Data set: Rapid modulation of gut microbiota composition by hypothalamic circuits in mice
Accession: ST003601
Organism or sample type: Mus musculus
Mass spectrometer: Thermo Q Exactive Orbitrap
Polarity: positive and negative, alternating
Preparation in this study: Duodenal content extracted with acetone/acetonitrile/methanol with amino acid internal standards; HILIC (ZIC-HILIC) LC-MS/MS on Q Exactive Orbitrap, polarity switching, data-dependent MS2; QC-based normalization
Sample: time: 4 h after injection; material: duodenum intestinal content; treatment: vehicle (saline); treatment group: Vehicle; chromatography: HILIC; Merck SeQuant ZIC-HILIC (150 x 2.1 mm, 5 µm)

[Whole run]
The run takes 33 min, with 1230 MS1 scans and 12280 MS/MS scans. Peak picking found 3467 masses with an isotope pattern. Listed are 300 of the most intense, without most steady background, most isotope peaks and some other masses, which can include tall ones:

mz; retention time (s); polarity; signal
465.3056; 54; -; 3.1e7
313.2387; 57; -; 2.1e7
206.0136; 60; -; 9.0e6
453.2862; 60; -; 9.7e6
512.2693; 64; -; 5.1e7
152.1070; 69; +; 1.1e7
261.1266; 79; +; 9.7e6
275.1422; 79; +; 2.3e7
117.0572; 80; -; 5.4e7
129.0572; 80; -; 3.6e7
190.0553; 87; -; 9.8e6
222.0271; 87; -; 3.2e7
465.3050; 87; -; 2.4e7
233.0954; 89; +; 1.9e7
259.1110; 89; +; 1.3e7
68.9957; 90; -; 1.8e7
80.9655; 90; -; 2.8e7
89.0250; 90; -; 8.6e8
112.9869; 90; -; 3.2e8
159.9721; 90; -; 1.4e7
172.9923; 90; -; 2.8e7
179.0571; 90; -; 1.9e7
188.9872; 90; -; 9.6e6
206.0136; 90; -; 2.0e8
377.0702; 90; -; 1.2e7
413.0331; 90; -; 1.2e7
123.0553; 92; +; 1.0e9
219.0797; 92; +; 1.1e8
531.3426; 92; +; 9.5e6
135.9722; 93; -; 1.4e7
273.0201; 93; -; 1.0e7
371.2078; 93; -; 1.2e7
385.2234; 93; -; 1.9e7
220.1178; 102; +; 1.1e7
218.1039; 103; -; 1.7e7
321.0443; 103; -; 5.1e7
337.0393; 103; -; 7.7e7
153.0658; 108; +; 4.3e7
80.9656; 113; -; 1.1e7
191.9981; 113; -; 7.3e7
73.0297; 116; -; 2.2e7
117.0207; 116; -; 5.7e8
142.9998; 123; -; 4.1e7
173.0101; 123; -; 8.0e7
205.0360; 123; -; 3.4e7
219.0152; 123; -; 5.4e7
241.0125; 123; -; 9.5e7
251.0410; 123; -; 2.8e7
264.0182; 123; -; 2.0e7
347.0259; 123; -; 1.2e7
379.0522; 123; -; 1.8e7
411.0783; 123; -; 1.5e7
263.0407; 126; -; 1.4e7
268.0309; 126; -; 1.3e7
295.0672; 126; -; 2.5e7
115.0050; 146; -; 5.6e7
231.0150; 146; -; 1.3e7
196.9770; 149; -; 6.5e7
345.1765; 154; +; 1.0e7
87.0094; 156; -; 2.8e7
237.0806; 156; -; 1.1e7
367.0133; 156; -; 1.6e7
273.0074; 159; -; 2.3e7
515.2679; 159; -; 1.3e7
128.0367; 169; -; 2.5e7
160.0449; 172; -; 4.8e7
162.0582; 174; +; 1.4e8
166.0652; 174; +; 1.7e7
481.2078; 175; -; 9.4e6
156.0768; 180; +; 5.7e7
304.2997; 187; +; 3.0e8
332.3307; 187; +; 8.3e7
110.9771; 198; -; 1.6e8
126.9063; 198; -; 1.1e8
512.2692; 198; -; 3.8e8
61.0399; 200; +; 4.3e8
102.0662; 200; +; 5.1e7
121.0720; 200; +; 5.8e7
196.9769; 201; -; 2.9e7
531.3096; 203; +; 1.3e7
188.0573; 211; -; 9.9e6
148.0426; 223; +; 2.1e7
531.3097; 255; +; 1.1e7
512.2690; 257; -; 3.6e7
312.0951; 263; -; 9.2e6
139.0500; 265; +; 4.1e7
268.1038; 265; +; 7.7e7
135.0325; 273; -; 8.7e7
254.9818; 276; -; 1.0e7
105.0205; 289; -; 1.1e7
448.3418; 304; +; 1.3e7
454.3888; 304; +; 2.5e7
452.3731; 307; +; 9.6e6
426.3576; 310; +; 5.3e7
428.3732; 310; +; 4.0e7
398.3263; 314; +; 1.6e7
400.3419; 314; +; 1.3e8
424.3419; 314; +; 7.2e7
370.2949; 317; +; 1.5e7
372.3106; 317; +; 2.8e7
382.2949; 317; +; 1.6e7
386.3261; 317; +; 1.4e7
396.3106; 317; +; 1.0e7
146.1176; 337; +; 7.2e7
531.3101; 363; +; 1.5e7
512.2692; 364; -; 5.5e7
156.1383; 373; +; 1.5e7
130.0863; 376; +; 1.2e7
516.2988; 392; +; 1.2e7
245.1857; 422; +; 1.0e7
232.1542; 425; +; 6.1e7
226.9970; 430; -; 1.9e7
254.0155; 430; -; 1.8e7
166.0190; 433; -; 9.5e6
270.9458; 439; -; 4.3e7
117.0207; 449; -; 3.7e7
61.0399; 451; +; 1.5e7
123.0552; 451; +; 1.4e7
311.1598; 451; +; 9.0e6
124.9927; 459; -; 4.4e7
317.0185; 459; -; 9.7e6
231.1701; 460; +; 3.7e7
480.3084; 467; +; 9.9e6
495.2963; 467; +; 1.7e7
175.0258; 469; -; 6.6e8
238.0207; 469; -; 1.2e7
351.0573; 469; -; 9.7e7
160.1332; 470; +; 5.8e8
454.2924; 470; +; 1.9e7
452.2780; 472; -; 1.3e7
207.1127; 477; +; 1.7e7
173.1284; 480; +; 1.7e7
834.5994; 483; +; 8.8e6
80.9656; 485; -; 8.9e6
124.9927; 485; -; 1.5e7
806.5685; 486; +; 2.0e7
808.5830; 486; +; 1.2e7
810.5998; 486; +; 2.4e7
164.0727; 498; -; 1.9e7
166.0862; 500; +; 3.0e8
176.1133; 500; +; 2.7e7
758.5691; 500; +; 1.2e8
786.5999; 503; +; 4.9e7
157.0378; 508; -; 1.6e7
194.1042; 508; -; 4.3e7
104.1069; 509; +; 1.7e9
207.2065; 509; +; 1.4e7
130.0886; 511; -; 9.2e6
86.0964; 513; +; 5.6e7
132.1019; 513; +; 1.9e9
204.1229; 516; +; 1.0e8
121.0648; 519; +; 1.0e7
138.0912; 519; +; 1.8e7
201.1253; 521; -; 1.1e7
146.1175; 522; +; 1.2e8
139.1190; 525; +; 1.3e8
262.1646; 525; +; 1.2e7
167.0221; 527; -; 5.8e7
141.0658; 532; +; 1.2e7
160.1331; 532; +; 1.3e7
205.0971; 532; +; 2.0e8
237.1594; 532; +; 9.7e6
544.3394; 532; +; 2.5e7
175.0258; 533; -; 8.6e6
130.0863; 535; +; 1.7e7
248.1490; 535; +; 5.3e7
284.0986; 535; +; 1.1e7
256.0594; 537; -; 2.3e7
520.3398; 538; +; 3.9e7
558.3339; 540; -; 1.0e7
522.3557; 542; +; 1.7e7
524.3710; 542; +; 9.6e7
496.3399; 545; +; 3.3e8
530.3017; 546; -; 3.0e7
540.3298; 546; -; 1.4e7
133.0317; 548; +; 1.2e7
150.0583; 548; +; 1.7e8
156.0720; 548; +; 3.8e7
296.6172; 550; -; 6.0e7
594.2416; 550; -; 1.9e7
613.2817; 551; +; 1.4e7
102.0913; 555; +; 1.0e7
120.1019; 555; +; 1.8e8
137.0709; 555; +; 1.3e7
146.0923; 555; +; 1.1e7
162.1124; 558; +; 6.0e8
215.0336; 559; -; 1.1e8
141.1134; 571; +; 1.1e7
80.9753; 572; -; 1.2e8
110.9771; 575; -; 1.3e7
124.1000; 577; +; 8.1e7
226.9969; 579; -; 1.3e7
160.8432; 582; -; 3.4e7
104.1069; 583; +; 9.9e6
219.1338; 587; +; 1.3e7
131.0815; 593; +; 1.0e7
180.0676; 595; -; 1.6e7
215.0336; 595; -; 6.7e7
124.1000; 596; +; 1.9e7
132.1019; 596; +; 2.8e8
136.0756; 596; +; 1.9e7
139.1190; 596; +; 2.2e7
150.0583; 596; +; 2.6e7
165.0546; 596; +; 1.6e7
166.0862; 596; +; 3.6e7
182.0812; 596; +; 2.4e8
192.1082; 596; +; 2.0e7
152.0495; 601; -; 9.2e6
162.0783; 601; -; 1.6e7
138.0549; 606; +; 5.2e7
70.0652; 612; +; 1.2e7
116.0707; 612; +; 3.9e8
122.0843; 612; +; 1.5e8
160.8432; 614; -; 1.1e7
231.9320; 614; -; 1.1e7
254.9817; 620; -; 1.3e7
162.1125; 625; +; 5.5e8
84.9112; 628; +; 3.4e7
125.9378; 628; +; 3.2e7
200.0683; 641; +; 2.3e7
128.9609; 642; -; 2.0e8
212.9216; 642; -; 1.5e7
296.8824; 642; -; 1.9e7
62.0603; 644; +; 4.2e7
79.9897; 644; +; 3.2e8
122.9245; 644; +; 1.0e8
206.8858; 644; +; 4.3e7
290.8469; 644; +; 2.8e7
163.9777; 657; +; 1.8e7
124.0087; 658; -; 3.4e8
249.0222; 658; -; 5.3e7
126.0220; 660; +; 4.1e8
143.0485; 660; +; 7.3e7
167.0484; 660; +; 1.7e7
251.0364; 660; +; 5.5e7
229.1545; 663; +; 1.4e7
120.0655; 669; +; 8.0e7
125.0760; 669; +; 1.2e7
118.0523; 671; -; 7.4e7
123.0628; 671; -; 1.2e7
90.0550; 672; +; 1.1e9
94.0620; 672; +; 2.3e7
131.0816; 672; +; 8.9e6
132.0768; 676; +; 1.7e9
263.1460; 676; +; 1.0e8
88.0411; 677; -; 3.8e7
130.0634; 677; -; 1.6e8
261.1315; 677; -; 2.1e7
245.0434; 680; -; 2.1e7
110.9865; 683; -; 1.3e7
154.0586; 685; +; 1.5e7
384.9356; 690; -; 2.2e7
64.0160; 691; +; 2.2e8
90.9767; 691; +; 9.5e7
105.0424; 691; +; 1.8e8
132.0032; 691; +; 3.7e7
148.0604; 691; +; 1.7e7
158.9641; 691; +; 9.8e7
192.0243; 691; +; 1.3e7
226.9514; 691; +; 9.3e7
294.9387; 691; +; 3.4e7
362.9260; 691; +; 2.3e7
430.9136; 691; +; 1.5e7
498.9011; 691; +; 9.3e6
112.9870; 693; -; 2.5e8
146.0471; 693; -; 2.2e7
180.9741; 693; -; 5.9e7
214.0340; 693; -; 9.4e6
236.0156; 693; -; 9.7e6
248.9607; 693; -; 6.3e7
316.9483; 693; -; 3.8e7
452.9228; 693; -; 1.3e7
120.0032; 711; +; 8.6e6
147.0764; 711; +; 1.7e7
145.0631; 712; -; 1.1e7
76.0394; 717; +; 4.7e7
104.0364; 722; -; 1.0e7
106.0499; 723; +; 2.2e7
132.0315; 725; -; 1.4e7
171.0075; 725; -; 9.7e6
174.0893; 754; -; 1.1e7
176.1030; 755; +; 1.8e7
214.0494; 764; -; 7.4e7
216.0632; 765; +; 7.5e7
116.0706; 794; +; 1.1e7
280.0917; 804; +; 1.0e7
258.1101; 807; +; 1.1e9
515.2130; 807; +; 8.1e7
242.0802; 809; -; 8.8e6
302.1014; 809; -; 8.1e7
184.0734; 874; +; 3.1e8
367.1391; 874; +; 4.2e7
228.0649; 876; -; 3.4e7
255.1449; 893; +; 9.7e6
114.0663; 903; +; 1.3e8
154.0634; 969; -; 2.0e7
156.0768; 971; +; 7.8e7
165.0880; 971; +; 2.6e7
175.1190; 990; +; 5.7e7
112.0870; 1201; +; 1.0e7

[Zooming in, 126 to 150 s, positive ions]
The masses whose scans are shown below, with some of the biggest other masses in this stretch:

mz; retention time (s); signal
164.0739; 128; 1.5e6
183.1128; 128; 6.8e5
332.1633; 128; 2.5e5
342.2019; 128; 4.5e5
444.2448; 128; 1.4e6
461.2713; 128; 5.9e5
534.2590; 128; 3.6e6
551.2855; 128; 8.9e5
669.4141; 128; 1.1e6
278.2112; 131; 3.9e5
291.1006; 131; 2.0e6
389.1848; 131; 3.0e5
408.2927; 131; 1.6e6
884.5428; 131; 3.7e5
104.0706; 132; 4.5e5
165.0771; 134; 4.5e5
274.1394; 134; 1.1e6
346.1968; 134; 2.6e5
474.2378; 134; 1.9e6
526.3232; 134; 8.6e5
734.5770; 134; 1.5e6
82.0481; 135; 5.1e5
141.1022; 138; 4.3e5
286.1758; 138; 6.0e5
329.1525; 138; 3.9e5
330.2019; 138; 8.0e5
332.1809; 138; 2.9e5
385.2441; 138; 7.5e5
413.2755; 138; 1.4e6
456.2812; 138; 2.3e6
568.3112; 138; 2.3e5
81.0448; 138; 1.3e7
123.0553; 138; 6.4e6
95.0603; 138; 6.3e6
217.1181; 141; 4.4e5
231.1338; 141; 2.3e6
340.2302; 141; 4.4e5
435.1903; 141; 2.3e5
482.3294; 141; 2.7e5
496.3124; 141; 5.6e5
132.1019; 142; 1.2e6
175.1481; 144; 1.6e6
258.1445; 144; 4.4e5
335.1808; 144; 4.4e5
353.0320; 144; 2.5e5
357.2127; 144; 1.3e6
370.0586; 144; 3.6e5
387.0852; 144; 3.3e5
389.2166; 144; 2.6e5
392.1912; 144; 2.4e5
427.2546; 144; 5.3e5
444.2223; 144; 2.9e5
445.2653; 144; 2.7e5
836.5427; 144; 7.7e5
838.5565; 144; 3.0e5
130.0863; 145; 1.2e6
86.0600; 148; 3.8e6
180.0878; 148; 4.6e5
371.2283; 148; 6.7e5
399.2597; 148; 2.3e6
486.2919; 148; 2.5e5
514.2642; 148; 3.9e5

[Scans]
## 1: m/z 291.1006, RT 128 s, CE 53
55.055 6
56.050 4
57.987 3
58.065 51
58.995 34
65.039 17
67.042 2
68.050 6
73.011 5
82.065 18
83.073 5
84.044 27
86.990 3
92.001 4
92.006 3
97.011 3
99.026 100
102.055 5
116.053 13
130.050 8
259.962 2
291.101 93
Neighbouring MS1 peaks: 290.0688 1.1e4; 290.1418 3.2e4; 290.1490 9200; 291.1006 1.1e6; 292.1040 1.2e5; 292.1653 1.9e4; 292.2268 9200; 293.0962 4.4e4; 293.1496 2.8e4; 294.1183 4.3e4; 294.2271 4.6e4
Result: Tentative composition C11H19N2O5S+. (p = 0.61).
Structure candidates for C11H18N2O5S [M+H]+, most likely first: 0.16 CC1(C)NC(C(=O)NC(CCC(=O)O)C(=O)O)CS1 (in silico); 0.84 none of these
Assigned peaks: m/z 55.055 C4H7+; m/z 58.065 C3H8N+; m/z 58.995 C2H3S+; m/z 65.039 C5H5+; m/z 68.050 C4H6N+; m/z 73.011 C3H5S+; m/z 82.065 C5H8N+; m/z 84.044 C4H6NO+; m/z 99.026 C5H7S+; m/z 102.055 C4H8NO2+; m/z 116.053 C5H10NS+; m/z 130.050 C5H8NO3+; m/z 291.101 precursor

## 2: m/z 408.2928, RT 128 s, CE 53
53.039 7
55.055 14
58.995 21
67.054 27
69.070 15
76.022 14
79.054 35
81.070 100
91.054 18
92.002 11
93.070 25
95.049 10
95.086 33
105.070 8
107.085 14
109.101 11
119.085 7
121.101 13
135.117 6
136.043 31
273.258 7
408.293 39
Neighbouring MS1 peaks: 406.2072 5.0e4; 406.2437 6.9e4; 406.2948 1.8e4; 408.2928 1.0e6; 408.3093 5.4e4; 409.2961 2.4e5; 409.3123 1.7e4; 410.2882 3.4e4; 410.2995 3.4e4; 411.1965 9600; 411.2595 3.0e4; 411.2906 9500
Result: Likely formula C24H41NO2S ([M+H]+, ion C24H42NO2S+). (p = 0.90).
Structure candidates for C24H41NO2S [M+H]+, most likely first: 0.35 COC(=O)C(N)CSCC=C(C)CCC=C(C)CCC=C(C)CCC=C(C)C; 0.04 COC(=O)C(CS)NCC=C(C)CCC=C(C)CCC=C(C)CCC=C(C)C; 0.03 COC(=O)C(N)CSC(C=C(C)CCC=C(C)C)CC=C(C)CCC=C(C)C; 0.58 none of these
Assigned peaks: m/z 53.039 C4H5+; m/z 55.055 C4H7+; m/z 58.995 C2H3S+; m/z 67.054 C5H7+; m/z 69.070 C5H9+; m/z 76.022 C2H6NS+; m/z 79.054 C6H7+; m/z 81.070 C6H9+; m/z 91.054 C7H7+; m/z 93.070 C7H9+; m/z 95.049 C6H7O+; m/z 95.086 C7H11+; m/z 105.070 C8H9+; m/z 107.085 C8H11+; m/z 109.101 C8H13+; m/z 119.085 C9H11+; m/z 121.101 C9H13+; m/z 135.117 C10H15+; m/z 136.043 C4H10NO2S+; m/z 273.258 C20H33+; m/z 408.293 precursor

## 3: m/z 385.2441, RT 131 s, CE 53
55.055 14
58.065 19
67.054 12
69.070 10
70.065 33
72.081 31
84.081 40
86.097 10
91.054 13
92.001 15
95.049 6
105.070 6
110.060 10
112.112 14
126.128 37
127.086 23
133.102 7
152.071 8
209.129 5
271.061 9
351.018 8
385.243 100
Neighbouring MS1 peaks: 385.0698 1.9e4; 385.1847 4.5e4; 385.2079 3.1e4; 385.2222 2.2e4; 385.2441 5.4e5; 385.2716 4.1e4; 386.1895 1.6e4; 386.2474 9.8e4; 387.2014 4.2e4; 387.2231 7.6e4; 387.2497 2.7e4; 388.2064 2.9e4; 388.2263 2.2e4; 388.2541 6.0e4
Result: Tentative composition C18H33N4O5+. This spectrum alone may not be enough to confirm it. (p = 0.69).
Assigned peaks: m/z 55.055 C4H7+; m/z 58.065 C3H8N+; m/z 67.054 C5H7+; m/z 69.070 C5H9+; m/z 70.065 C4H8N+; m/z 72.081 C4H10N+; m/z 84.081 C5H10N+; m/z 86.097 C5H12N+; m/z 91.054 C7H7+; m/z 92.001 C4N2O+•; m/z 95.049 C6H7O+; m/z 105.070 C8H9+; m/z 110.060 C6H8NO+; m/z 112.112 C7H14N+; m/z 126.128 C8H16N+; m/z 127.086 C6H11N2O+; m/z 133.102 C10H13+; m/z 152.071 C8H10NO2+; m/z 209.129 C11H17N2O2+; m/z 385.243 precursor

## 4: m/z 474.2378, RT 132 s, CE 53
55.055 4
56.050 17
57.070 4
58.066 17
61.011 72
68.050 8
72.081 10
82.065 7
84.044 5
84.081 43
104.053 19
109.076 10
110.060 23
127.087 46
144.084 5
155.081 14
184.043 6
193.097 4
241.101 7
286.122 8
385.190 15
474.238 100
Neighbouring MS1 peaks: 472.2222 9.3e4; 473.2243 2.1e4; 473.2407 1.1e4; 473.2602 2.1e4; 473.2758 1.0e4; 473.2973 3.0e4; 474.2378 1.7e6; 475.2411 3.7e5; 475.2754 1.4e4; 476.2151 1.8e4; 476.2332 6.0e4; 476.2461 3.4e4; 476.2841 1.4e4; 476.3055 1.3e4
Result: Small ions: 155.081 C7H11N2O2+, 127.087 C6H11N2O+, 110.060 C6H8NO+, 109.076 C6H9N2+, 84.081 C5H10N+, 84.044 C4H6NO+, 82.065 C5H8N+, 72.081 C4H10N+, 68.050 C4H6N+, 58.066 C3H8N+, 57.070 C4H9+, 56.050 C3H6N+, 55.055 C4H7+. Tentative formulas, best first: C20H36N5O6S+ 0.32. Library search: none.

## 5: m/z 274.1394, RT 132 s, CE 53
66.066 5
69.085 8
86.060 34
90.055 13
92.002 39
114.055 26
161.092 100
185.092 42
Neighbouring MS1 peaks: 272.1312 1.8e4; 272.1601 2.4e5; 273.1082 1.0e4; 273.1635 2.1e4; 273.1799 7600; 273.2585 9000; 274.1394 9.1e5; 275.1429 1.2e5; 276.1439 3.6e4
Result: [M+H]+ of C11H19N3O5; probably CC(=O)NC(C)C(=O)NC(C)C(=O)NC(C)C(=O)O or a near isomer. (p = 0.72).
Assigned peaks: m/z 86.060 C4H8NO+; m/z 90.055 C3H8NO2+; m/z 114.055 C5H8NO2+; m/z 161.092 C6H13N2O3+; m/z 185.092 C8H13N2O3+ (loss of C3H7NO2)

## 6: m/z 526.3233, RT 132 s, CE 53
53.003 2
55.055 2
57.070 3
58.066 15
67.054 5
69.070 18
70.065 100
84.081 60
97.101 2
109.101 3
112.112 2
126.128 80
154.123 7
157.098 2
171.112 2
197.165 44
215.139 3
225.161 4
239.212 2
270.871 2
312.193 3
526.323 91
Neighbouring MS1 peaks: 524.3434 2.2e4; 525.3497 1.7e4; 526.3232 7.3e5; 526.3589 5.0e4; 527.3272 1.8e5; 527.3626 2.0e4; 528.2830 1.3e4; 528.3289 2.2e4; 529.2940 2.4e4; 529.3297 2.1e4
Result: Small ions: 154.123 C9H16NO+, 126.128 C8H16N+, 84.081 C5H10N+, 70.065 C4H8N+, 69.070 C5H9+, 58.066 C3H8N+. No confident formula. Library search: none.

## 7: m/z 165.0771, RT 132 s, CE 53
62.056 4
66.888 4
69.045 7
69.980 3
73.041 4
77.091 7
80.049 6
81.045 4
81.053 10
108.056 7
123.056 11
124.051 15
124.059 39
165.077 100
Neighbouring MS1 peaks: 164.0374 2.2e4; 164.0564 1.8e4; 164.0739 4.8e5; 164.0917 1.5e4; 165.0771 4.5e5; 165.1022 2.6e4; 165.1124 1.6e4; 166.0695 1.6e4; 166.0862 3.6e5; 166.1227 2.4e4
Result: Composition C7H9N4O+; not identified further. A better scan would help confirm this.

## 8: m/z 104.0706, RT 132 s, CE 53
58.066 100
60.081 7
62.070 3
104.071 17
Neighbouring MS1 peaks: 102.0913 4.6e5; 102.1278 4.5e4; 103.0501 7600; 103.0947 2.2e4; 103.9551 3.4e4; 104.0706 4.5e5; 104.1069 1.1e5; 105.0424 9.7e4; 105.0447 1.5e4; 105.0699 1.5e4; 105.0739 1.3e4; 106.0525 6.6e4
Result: Likely formula C4H9NO2 ([M+H]+, ion C4H10NO2+). (p = 0.75).
Structure candidates for C4H9NO2 [M+H]+, most likely first: 0.27 Dimethylglycine, CN(C)CC(=O)O; 0.05 N-Ethylglycine, CCNCC(=O)O; 0.04 2-aminobutyric acid, CCC(N)C(=O)O; 0.64 none of these
Assigned peaks: m/z 58.066 C3H8N+ (loss of CH2O2); m/z 60.081 C3H10N+ (loss of CO2); m/z 104.071 precursor

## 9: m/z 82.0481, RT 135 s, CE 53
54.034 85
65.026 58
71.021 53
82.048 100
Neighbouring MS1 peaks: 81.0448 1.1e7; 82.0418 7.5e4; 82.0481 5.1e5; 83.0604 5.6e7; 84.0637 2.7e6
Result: Likely formula C4H4N2 ([M+H]+, ion C4H5N2+). The selected precursor is its M+1 isotope peak. (p = 0.80)

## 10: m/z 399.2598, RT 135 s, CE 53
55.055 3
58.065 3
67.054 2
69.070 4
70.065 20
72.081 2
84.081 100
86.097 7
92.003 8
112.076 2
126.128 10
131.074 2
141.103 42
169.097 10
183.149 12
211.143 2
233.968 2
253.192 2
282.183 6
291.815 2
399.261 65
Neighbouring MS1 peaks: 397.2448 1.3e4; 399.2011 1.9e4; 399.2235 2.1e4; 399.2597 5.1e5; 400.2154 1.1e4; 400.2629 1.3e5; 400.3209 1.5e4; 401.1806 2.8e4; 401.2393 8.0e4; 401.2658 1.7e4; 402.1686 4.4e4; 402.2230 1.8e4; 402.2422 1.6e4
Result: Tentative composition C19H35N4O5+. This spectrum alone may not be enough to confirm it. (p = 0.54).
Assigned peaks: m/z 70.065 C4H8N+; m/z 84.081 C5H10N+; m/z 86.097 C5H12N+; m/z 126.128 C8H16N+; m/z 141.103 C7H13N2O+; m/z 169.097 C8H13N2O2+; m/z 183.149 C10H19N2O+; m/z 399.261 precursor

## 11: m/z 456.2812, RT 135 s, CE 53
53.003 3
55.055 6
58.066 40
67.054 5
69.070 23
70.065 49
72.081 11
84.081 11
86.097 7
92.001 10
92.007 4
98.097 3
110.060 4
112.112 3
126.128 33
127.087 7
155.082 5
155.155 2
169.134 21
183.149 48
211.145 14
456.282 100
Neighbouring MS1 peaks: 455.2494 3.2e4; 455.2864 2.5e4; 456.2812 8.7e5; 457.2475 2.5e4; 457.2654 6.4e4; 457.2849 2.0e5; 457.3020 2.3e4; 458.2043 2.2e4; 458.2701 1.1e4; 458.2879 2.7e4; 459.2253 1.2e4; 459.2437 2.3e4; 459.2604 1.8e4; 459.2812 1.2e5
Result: Tentative composition C21H38N5O6+. This spectrum alone may not be enough to confirm it. (p = 0.77).
Assigned peaks: m/z 53.003 C3HO+; m/z 55.055 C4H7+; m/z 58.066 C3H8N+; m/z 67.054 C5H7+; m/z 69.070 C5H9+; m/z 70.065 C4H8N+; m/z 72.081 C4H10N+; m/z 84.081 C5H10N+; m/z 86.097 C5H12N+; m/z 92.001 C4N2O+•; m/z 98.097 C6H12N+; m/z 110.060 C6H8NO+; m/z 112.112 C7H14N+; m/z 126.128 C8H16N+; m/z 127.087 C6H11N2O+; m/z 155.082 C7H11N2O2+; m/z 155.155 C9H19N2+; m/z 169.134 C9H17N2O+; m/z 183.149 C10H19N2O+; m/z 211.145 C11H19N2O2+; m/z 456.282 precursor

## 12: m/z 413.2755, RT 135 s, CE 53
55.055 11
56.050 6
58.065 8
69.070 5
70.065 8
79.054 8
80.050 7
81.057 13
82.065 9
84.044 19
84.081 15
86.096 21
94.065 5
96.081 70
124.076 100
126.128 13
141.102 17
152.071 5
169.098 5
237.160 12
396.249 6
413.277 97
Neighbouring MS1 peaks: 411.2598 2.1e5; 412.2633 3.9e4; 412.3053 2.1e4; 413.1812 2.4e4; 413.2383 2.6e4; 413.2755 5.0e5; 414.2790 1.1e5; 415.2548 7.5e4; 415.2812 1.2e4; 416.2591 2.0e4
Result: Formula only (level 4): C20H36N4O5, [M+H]+.
Assigned peaks: m/z 55.055 C4H7+; m/z 56.050 C3H6N+; m/z 58.065 C3H8N+; m/z 69.070 C5H9+; m/z 70.065 C4H8N+; m/z 79.054 C6H7+; m/z 80.050 C5H6N+; m/z 82.065 C5H8N+; m/z 84.044 C4H6NO+; m/z 84.081 C5H10N+; m/z 86.096 C5H12N+; m/z 94.065 C6H8N+; m/z 96.081 C6H10N+; m/z 124.076 C7H10NO+; m/z 126.128 C8H16N+; m/z 141.102 C7H13N2O+; m/z 152.071 C8H10NO2+; m/z 169.098 C8H13N2O2+; m/z 237.160 C13H21N2O2+; m/z 396.249 C20H34N3O5+ (loss of NH3); m/z 413.277 precursor

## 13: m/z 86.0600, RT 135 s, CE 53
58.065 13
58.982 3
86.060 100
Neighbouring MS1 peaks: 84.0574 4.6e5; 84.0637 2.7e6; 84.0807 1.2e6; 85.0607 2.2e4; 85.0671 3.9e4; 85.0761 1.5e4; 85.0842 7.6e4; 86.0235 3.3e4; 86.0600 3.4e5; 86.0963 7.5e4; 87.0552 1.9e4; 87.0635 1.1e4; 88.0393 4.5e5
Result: Composition C4H8NO+; not identified further. A better scan would help confirm this. (p = 0.97).
Assigned peaks: m/z 58.065 C3H8N+ (loss of CO); m/z 86.060 precursor

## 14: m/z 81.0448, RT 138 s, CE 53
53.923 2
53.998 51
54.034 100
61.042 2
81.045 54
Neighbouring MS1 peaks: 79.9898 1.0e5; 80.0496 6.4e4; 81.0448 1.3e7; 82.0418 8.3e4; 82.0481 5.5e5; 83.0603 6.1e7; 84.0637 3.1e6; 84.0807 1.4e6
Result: Tentative composition C4H5N2+. (p = 0.77).
Structure candidates for C4H4N2 [M+H]+, most likely first: 0.33 Pyrimidine, c1cncnc1; 0.08 Pyrazine, c1cnccn1; 0.03 Pyridazine, c1ccnnc1; 0.56 none of these
Assigned peaks: m/z 54.034 C3H4N+ (loss of HCN); m/z 81.045 precursor

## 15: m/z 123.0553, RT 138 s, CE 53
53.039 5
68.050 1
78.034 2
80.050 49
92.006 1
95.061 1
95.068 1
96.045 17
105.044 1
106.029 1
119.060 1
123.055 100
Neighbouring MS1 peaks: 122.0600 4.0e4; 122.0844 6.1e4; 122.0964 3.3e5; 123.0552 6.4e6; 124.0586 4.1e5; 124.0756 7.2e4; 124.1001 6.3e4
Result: Nicotinamide, C6H6N2O, [M+H]+, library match (level 2). SMILES NC(=O)c1cccnc1.
Assigned peaks: m/z 53.039 C4H5+ (loss of C2H2N2O); m/z 68.050 C4H6N+ (loss of C2HNO); m/z 78.034 C5H4N+ (loss of CH3NO); m/z 80.050 C5H6N+ (loss of HNCO); m/z 96.045 C5H6NO+ (loss of HCN); m/z 105.044 C6H5N2+ (loss of H2O); m/z 106.029 C6H4NO+ (loss of NH3); m/z 123.055 precursor

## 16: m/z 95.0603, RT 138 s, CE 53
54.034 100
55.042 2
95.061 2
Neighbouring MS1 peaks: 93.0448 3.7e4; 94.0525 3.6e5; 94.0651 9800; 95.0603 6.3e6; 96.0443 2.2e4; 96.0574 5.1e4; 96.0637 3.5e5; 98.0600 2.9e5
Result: Composition C5H7N2+; not identified further. Possibly formed in the source. (p = 1.00).
Assigned peaks: m/z 54.034 C3H4N+ (loss of C2H3N); m/z 95.061 precursor

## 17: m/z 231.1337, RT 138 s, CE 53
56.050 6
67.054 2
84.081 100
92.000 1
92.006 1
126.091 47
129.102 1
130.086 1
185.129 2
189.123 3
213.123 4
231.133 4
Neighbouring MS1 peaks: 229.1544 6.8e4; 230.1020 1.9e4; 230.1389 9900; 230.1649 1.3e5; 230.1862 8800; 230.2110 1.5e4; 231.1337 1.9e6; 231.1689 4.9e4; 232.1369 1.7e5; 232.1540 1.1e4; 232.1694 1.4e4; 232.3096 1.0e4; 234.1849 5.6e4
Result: Likely N,N'-Diacetyl-lysine, CC(=O)NCCCCC(NC(C)=O)C(=O)O (C10H18N2O4, [M+H]+). (p = 0.78).
Structure candidates for C10H18N2O4 [M+H]+, most likely first: 0.78 N,N'-Diacetyl-lysine, CC(=O)NCCCCC(NC(C)=O)C(=O)O; 0.22 none of these
Assigned peaks: m/z 56.050 C3H6N+; m/z 84.081 C5H10N+; m/z 126.091 C7H12NO+; m/z 213.123 C10H17N2O3+ (loss of H2O); m/z 231.133 precursor

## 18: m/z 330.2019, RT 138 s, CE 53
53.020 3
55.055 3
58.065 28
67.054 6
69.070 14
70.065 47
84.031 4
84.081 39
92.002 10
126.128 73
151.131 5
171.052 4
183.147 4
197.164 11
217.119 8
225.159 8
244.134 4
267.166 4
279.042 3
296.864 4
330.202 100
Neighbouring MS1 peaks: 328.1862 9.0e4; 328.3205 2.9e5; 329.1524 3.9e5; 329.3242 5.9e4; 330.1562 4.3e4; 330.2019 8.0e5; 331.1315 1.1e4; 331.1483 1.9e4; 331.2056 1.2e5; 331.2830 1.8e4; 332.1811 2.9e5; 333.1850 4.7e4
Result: Tentative formulas, best first: C15H28N3O5+ 0.60. Top candidate: [M+H]+ of C15H27N3O5. Under C15H28N3O5+: fragment formulas: 225.159 C12H21N2O2+, 217.119 C9H17N2O4+, 197.164 C11H21N2O+, 126.128 C8H16N+, 84.081 C5H10N+, 70.065 C4H8N+, 69.070 C5H9+, 67.054 C5H7+, 58.065 C3H8N+, 55.055 C4H7+. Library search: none.

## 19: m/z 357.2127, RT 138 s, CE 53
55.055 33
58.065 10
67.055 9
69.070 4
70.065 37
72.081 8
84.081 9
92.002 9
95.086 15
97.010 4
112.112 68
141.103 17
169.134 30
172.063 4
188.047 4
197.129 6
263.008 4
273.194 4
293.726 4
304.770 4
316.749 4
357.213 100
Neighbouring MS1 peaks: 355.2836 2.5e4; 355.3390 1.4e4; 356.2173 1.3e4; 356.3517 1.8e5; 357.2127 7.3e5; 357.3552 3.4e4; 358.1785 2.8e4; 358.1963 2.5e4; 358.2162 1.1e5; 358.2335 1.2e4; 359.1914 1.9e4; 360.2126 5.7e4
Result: Small ions: 169.134 C9H17N2O+, 141.103 C7H13N2O+, 112.112 C7H14N+, 95.086 C7H11+, 84.081 C5H10N+, 72.081 C4H10N+, 70.065 C4H8N+, 69.070 C5H9+, 67.055 C5H7+, 58.065 C3H8N+, 55.055 C4H7+. Tentative formulas, best first: C16H29N4O5+ 0.21. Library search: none.

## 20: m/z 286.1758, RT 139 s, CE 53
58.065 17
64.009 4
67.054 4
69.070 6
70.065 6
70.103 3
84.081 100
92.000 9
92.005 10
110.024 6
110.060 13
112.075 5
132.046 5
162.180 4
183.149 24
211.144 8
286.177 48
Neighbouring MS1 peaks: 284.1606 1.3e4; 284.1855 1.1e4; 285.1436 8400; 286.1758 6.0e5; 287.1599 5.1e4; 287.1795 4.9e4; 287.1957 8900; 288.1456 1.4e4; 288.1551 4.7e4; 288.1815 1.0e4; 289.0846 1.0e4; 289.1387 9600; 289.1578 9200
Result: Tentative formulas, best first: C13H24N3O4+ 0.53. Top candidate: [M+H]+ of C13H23N3O4. Under C13H24N3O4+: fragments: 211.144 C11H19N2O2+, 183.149 C10H19N2O+, 112.075 C6H10NO+, 110.060 C6H8NO+, 110.024 C5H4NO2+, 84.081 C5H10N+, 70.065 C4H8N+, 69.070 C5H9+, 67.054 C5H7+, 58.065 C3H8N+. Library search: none.

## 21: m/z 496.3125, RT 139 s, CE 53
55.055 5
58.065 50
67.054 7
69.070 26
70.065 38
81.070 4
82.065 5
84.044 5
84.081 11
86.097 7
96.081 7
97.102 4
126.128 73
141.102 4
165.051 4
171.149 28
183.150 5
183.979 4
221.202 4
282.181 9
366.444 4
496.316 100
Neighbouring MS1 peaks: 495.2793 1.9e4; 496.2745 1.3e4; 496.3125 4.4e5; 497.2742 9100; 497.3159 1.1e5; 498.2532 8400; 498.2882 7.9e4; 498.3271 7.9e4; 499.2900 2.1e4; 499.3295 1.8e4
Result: Small ions: 171.149 C9H19N2O+, 141.102 C7H13N2O+, 126.128 C8H16N+, 97.102 C7H13+, 96.081 C6H10N+, 86.097 C5H12N+, 84.081 C5H10N+, 84.044 C4H6NO+, 82.065 C5H8N+, 81.070 C6H9+, 70.065 C4H8N+, 69.070 C5H9+, 67.054 C5H7+, 58.065 C3H8N+, 55.055 C4H7+. Tentative formulas, best first: C24H42N5O6+ 0.20. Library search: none.

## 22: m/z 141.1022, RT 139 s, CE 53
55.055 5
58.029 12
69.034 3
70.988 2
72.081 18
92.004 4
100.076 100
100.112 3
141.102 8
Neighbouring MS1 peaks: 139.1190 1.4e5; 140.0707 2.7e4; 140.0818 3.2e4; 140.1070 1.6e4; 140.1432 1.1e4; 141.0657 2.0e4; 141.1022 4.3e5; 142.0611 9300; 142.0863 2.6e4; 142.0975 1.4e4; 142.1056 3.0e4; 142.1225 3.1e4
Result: Elutes with scan 12, whose fragments include this mass, so it may be a piece broken off in the ion source. From this scan alone: Composition C7H13N2O+; not identified further. (p = 0.99).
Assigned peaks: m/z 55.055 C4H7+ (loss of C3H6N2O); m/z 58.029 C2H4NO+ (loss of C5H9N); m/z 72.081 C4H10N+ (loss of C3H3NO); m/z 100.076 C5H10NO+ (loss of C2H3N); m/z 141.102 precursor

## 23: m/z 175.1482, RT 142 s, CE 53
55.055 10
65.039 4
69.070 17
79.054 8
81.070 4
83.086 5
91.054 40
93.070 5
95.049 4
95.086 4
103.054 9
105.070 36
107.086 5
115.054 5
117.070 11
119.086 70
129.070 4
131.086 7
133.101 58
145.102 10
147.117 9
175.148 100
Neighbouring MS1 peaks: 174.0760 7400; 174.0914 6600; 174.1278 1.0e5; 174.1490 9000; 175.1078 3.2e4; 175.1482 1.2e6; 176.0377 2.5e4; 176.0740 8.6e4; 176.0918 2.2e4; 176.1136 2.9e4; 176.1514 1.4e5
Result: Composition C13H19+; not identified further. (p = 1.00).
Assigned peaks: m/z 55.055 C4H7+; m/z 65.039 C5H5+; m/z 69.070 C5H9+; m/z 79.054 C6H7+ (loss of C7H12); m/z 81.070 C6H9+ (loss of C7H10); m/z 83.086 C6H11+ (loss of C7H8); m/z 91.054 C7H7+ (loss of C6H12); m/z 93.070 C7H9+ (loss of C6H10); m/z 95.086 C7H11+ (loss of C6H8); m/z 103.054 C8H7+ (loss of C5H12); m/z 105.070 C8H9+ (loss of C5H10); m/z 107.086 C8H11+ (loss of C5H8); m/z 117.070 C9H9+ (loss of C4H10); m/z 119.086 C9H11+ (loss of C4H8); m/z 131.086 C10H11+ (loss of C3H8); m/z 133.101 C10H13+ (loss of C3H6); m/z 145.102 C11H13+ (loss of C2H6); m/z 147.117 C11H15+ (loss of C2H4); m/z 175.148 precursor

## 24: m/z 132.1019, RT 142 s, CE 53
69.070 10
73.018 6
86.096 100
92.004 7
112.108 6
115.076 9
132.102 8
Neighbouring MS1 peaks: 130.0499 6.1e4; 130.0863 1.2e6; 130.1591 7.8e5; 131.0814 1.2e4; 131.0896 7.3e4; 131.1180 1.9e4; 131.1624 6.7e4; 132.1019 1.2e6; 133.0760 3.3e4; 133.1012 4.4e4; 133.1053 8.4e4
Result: Likely formula C6H13NO2 ([M+H]+, ion C6H14NO2+). (p = 0.97).
Structure candidates for C6H13NO2 [M+H]+, most likely first: 0.18 Leucine, CC(C)CC(N)C(=O)O; 0.05 Norleucine, CCCCC(N)C(=O)O; 0.77 none of these
Assigned peaks: m/z 69.070 C5H9+ (loss of CH5NO2); m/z 86.096 C5H12N+ (loss of CH2O2); m/z 115.076 C6H11O2+ (loss of NH3); m/z 132.102 precursor

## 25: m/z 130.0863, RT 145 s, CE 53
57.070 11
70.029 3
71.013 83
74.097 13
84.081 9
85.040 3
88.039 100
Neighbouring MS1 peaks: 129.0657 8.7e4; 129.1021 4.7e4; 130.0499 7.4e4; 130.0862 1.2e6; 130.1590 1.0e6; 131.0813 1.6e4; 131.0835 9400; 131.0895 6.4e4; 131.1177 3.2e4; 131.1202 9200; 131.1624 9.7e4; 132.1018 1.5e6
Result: Likely formula C6H11NO2 ([M+H]+, ion C6H12NO2+). (p = 0.95).
Structure candidates for C6H11NO2 [M+H]+, most likely first: 0.09 CC(C)NC(=O)C=CO (in silico); 0.03 3-propoxyprop-2-enamide, CCCOC=CC(N)=O; 0.03 3-hydroxy-N-propylprop-2-enamide, CCCNC(=O)C=CO; 0.85 none of these
Assigned peaks: m/z 57.070 C4H9+ (loss of C2H3NO2); m/z 71.013 C3H3O2+ (loss of C3H9N); m/z 74.097 C4H12N+ (loss of C2O2); m/z 84.081 C5H10N+ (loss of CH2O2); m/z 88.039 C3H6NO2+ (loss of C3H6)

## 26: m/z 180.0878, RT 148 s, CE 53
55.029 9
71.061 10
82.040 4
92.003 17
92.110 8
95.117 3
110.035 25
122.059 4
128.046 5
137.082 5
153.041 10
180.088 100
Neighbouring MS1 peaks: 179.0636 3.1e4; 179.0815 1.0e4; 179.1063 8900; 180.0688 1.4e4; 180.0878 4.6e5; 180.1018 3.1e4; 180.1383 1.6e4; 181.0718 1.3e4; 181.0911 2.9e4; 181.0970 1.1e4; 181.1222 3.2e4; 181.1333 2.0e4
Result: Likely formula C7H9N5O ([M+H]+, ion C7H10N5O+). (p = 0.99). Likely class: Imidazopyrimidines.
Structure candidates for C7H9N5O [M+H]+, most likely first: 0.46 CN(C)c1nc2nc[nH]c2c(=O)[nH]1; 0.54 none of these
Assigned peaks: m/z 55.029 C2H3N2+; m/z 71.061 C3H7N2+; m/z 82.040 C3H4N3+ (loss of C4H6N2O); m/z 110.035 C4H4N3O+ (loss of C3H6N2); m/z 122.059 C5H6N4+•; m/z 137.082 C6H9N4+ (loss of HNCO); m/z 180.088 precursor

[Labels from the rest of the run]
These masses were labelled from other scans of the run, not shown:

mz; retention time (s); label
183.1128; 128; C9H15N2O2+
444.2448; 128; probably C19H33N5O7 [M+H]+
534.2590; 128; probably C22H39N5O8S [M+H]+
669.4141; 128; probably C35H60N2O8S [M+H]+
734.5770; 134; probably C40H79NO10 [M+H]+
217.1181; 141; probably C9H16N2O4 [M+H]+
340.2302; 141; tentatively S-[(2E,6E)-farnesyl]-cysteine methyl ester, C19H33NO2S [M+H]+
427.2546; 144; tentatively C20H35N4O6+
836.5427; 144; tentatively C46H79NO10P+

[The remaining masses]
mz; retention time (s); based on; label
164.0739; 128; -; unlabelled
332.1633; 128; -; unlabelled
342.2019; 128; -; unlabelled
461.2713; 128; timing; probably [M+NH4]+ of the molecule that gives 444.2448 (C19H33N5O7)
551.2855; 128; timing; probably [M+NH4]+ of the molecule that gives 534.2590 (C22H39N5O8S)
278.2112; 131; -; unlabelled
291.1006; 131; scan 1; tentatively C11H19N2O5S+
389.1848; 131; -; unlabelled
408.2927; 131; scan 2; probably C24H41NO2S [M+H]+
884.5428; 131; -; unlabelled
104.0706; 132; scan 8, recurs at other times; probably C4H9NO2 [M+H]+ (perhaps background, or a peak's tail)
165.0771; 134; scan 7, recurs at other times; probably C7H9N4O+ (perhaps background, or a peak's tail)
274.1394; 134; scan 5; likely CC(=O)NC(C)C(=O)NC(C)C(=O)NC(C)C(=O)O or an isomer, C11H19N3O5 [M+H]+
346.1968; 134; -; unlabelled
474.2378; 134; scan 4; unlabelled
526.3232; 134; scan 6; unlabelled
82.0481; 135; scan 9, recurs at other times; perhaps an isotope peak of C4H5N2+ (perhaps background, or a peak's tail)
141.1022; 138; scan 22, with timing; C7H13N2O+, probably an in-source fragment of the molecule that gives 413.2755 (C20H36N4O5)
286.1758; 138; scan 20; unlabelled
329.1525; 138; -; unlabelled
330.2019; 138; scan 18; unlabelled
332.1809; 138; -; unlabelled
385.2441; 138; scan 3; tentatively C18H33N4O5+
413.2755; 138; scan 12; probably C20H36N4O5 [M+H]+
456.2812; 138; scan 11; tentatively C21H38N5O6+
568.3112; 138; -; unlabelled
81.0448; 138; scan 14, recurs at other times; tentatively C4H5N2+ (perhaps background, or a peak's tail)
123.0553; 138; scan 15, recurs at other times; putatively Nicotinamide, C6H6N2O [M+H]+ (perhaps background, or a peak's tail)
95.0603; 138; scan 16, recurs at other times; C5H7N2+ (perhaps background, or a peak's tail)
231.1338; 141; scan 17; likely N,N'-Diacetyl-lysine, C10H18N2O4 [M+H]+
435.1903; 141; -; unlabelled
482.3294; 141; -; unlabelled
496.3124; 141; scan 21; unlabelled
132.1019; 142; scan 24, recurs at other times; probably C6H13NO2 [M+H]+ (perhaps background, or a peak's tail)
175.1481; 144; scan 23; C13H19+
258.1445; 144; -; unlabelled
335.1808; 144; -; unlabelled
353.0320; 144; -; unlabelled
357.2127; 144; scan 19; unlabelled
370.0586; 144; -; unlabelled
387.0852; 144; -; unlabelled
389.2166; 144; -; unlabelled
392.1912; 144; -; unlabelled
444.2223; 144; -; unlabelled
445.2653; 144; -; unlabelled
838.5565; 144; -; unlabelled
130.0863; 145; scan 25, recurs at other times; probably C6H11NO2 [M+H]+ (perhaps background, or a peak's tail)
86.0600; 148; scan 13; probably C4H8NO+
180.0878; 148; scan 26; probably C7H9N5O [M+H]+
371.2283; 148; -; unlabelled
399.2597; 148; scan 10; tentatively C19H35N4O5+
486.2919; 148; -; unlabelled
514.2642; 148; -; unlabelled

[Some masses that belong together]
- At 128 s, 2 masses probably come from one molecule, C22H39N5O8S: 534.2590 [M+H]+ and 551.2855 [M+NH4]+.
- At 128 s, 2 masses probably come from one molecule, C19H33N5O7: 444.2448 [M+H]+ and 461.2713 [M+NH4]+.
- At 138 s, 2 masses probably come from one molecule, C20H36N4O5: 413.2755 [M+H]+ and 141.1022 fragment.